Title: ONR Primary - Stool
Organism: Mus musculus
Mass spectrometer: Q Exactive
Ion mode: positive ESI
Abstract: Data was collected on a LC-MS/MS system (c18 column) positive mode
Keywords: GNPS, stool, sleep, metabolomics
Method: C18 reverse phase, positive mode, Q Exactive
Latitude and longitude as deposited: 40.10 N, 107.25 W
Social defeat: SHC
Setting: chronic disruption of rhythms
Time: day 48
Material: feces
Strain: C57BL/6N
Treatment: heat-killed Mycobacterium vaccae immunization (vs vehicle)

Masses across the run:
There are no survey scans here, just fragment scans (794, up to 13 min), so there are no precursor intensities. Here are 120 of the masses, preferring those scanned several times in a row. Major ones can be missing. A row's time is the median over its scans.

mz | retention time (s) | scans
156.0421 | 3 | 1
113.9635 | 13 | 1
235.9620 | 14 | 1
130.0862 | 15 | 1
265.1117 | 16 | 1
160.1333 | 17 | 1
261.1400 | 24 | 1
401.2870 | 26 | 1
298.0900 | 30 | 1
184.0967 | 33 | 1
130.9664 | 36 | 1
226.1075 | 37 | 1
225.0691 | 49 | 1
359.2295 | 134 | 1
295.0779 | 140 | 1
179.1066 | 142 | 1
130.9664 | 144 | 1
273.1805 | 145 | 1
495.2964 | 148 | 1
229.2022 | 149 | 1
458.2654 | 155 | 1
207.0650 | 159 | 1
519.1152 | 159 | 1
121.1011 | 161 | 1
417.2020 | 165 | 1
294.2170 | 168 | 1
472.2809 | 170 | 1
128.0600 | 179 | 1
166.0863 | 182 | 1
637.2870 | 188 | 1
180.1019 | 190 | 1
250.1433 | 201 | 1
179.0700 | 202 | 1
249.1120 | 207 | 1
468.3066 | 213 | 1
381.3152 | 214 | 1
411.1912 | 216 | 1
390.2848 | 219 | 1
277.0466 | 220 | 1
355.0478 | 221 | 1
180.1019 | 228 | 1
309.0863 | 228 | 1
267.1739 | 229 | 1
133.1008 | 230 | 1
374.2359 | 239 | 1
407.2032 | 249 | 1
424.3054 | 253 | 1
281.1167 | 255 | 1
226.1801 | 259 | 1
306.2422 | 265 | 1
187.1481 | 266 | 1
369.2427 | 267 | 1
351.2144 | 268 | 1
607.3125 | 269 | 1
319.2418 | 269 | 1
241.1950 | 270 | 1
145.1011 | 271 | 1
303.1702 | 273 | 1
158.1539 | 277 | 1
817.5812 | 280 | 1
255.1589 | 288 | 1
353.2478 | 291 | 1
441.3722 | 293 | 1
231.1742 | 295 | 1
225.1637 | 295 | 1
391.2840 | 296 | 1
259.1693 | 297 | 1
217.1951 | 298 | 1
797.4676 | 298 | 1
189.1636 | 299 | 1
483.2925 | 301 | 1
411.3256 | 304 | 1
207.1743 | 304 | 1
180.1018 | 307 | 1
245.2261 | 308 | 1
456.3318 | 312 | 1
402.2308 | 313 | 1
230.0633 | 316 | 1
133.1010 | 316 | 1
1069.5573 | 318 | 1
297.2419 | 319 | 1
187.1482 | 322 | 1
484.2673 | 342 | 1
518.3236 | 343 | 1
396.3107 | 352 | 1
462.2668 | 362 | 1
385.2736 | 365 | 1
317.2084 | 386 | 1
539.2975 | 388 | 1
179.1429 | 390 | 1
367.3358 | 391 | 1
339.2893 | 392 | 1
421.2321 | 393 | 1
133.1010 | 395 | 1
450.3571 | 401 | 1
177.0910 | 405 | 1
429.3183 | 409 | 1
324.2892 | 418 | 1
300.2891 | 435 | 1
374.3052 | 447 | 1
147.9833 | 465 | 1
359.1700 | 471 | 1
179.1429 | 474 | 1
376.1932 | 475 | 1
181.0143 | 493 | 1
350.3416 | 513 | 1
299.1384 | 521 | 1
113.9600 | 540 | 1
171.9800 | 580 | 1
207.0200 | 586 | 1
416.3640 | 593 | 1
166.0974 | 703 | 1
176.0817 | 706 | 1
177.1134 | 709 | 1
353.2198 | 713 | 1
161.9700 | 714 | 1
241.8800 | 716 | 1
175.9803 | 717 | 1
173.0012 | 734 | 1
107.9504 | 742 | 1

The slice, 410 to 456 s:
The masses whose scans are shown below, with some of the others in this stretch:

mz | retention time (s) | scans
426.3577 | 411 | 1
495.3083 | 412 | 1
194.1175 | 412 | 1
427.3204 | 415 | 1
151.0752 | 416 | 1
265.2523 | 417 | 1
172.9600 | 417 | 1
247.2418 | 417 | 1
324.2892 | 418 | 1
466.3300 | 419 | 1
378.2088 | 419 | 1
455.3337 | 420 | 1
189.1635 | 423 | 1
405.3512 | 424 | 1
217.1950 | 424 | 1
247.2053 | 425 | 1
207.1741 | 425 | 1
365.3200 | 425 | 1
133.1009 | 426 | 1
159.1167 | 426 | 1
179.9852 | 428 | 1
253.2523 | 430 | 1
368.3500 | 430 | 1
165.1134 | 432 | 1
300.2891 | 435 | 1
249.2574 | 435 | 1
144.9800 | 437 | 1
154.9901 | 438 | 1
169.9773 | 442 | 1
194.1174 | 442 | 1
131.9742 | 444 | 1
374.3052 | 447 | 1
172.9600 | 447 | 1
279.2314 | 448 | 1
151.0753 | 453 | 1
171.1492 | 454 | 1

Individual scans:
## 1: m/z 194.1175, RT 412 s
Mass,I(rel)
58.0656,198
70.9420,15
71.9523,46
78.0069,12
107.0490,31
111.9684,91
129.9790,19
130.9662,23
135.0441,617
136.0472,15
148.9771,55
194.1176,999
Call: Composition C11H16NO2+; not identified further. This scan alone may not settle the call.
Candidates for C11H16NO2 [M]+, with the chance of each: (4-carboxyphenyl)methyl-trimethylazanium, C[N+](C)(C)Cc1ccc(C(=O)O)cc1 (0.47) | other (0.53)
Peak formulas, by exact mass: 194.1176 C11H16NO2+ (precursor) | 135.0441 C8H7O2+ (loss of C3H9N) | 107.0490 C7H7O+ (loss of C4H9NO) | 58.0656 C3H8N+

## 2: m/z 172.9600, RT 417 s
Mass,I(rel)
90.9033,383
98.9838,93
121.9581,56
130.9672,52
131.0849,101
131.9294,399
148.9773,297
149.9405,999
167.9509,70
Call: Reads as inorganic or metal-containing ion.

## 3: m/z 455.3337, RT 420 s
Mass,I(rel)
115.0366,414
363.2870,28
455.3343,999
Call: Likely formula C24H48O6 ([M+Na]+, ion C24H48NaO6+).
Peak formulas, by exact mass: 455.3343 C24H48NaO6+ (precursor) | 363.2870 C21H40NaO3+ (loss of C3H8O3) | 115.0366 C3H8NaO3+

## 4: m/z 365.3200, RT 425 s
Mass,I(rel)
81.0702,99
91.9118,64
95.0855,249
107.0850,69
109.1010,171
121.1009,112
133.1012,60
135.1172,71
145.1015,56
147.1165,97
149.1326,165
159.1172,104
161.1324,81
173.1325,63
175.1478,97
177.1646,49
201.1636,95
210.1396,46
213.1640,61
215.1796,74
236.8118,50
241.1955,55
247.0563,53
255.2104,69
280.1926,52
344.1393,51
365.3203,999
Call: Best ion formula, uncertain: C27H41+.
Peak formulas, by exact mass: 365.3203 C27H41+ (precursor) | 255.2104 C19H27+ | 241.1955 C18H25+ | 215.1796 C16H23+ | 213.1640 C16H21+ | 210.1396 C16H18+• | 201.1636 C15H21+ | 177.1646 C13H21+ | 175.1478 C13H19+ | 173.1325 C13H17+ | 161.1324 C12H17+ | 159.1172 C12H15+ | 149.1326 C11H17+ | 147.1165 C11H15+ | 145.1015 C11H13+ | 135.1172 C10H15+ | 133.1012 C10H13+ | 121.1009 C9H13+ | 109.1010 C8H13+ | 107.0850 C8H11+ | 95.0855 C7H11+ | 81.0702 C6H9+

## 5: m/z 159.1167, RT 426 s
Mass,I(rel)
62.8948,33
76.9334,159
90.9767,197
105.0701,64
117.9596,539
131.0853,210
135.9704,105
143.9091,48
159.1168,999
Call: Composition C12H15+; not identified further. This scan alone may not settle the call.

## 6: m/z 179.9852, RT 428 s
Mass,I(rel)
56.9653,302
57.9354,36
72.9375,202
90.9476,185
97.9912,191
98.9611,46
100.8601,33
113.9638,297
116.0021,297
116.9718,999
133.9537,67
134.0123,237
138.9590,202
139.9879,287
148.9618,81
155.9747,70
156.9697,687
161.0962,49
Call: Reads as inorganic or metal-containing ion.

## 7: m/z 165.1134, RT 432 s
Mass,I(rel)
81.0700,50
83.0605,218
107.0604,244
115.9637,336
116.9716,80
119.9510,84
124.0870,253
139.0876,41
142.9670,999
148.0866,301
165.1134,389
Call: Best ion formula, uncertain: C8H13N4+.

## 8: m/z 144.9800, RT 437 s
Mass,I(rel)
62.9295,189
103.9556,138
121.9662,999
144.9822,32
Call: Reads as inorganic or metal-containing ion. This scan alone may not settle the call.

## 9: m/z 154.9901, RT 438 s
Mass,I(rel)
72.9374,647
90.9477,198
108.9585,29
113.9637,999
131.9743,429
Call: Reads as inorganic or metal-containing ion.

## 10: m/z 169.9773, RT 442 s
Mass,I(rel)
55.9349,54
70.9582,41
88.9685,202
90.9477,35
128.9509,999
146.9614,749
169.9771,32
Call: Reads as inorganic or metal-containing ion.

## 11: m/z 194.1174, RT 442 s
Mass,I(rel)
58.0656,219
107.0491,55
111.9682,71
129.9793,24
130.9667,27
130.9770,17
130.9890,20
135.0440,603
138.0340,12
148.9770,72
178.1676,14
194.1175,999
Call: [M]+ of C11H16NO2; best candidate, uncertain: (4-carboxyphenyl)methyl-trimethylazanium, C[N+](C)(C)Cc1ccc(C(=O)O)cc1.
Candidates for C11H16NO2 [M]+, with the chance of each: (4-carboxyphenyl)methyl-trimethylazanium, C[N+](C)(C)Cc1ccc(C(=O)O)cc1 (0.57) | (3-carboxyphenyl)methyl-trimethylazanium, C[N+](C)(C)Cc1cccc(C(=O)O)c1 (0.06) | other (0.37)
Peak formulas, by exact mass: 194.1175 C11H16NO2+ (precursor) | 135.0440 C8H7O2+ (loss of C3H9N) | 107.0491 C7H7O+ (loss of C4H9NO) | 58.0656 C3H8N+

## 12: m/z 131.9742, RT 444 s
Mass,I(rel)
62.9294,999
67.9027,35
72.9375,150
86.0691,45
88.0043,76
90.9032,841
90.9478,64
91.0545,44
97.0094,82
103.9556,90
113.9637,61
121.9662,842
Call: Reads as inorganic or metal-containing ion.

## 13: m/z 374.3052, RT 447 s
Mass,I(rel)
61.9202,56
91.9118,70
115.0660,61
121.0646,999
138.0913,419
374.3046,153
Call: A weak lead: FA 16:1 amide of tyramine, C24H39NO2, [M+H]+.
Peak formulas, by exact mass: 374.3046 C24H40NO2+ (precursor) | 138.0913 C8H12NO+ | 121.0646 C8H9O+

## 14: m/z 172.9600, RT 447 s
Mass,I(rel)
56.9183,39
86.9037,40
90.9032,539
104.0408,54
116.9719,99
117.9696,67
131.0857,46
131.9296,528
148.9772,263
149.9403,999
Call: Reads as inorganic or metal-containing ion.

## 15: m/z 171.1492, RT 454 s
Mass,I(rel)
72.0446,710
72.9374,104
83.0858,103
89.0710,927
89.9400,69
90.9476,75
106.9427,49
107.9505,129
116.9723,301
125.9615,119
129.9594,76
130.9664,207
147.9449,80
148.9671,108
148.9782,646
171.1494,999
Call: Likely formula C9H18N2O ([M+H]+, ion C9H19N2O+). This scan alone may not settle the call.
Candidates for C9H18N2O [M+H]+, with the chance of each: 3-Cyclohexyl-1,1-dimethylurea, CN(C)C(=O)NC1CCCCC1 (0.42) | other (0.58)
Peak formulas, by exact mass: 171.1494 C9H19N2O+ (precursor) | 89.0710 C3H9N2O+ (loss of C6H10) | 83.0858 C6H11+ (loss of C3H8N2O) | 72.0446 C3H6NO+ (loss of C6H13N)

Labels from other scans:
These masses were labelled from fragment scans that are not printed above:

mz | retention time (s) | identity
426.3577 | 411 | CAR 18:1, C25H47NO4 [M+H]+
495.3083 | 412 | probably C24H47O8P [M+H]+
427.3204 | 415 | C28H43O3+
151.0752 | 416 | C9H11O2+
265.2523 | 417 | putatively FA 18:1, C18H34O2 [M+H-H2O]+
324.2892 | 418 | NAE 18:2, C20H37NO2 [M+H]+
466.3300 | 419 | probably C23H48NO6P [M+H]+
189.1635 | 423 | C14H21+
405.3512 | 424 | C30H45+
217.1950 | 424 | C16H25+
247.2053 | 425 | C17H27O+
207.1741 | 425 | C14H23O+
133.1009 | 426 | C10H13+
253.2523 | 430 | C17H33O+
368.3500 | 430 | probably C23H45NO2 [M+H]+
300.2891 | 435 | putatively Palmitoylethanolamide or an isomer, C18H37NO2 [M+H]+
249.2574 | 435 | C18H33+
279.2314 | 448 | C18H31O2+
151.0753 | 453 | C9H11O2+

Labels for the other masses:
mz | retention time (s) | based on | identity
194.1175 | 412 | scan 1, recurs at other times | probably C11H16NO2+ (perhaps background, or a peak's tail)
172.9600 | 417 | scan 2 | probably an inorganic or metal-containing ion
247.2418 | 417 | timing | probably [M+H-2H2O]+ of the molecule that gives 265.2523 (putatively FA 18:1)
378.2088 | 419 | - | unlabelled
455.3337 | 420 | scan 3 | probably C24H48O6 [M+Na]+
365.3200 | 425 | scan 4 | tentatively C27H41+
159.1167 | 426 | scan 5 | probably C12H15+
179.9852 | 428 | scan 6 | probably an inorganic or metal-containing ion
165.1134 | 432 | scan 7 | tentatively C8H13N4+
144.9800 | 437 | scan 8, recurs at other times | probably an inorganic or metal-containing ion (perhaps background, or a peak's tail)
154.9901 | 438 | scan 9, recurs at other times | probably an inorganic or metal-containing ion (perhaps background, or a peak's tail)
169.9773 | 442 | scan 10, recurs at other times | probably an inorganic or metal-containing ion (perhaps background, or a peak's tail)
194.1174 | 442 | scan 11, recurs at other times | tentatively (4-carboxyphenyl)methyl-trimethylazanium, C11H16NO2 [M]+, usually a lab contaminant (perhaps background, or a peak's tail)
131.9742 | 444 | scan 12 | probably an inorganic or metal-containing ion
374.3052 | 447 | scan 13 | tentatively FA 16:1 amide of tyramine, C24H39NO2 [M+H]+
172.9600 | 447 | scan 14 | probably an inorganic or metal-containing ion
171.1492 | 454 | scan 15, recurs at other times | probably C9H18N2O [M+H]+ (perhaps background, or a peak's tail)

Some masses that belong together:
- At 417 s, 2 masses probably come from one molecule, putatively FA 18:1 (C18H34O2): 265.2523 [M+H-H2O]+ and 247.2418 [M+H-2H2O]+.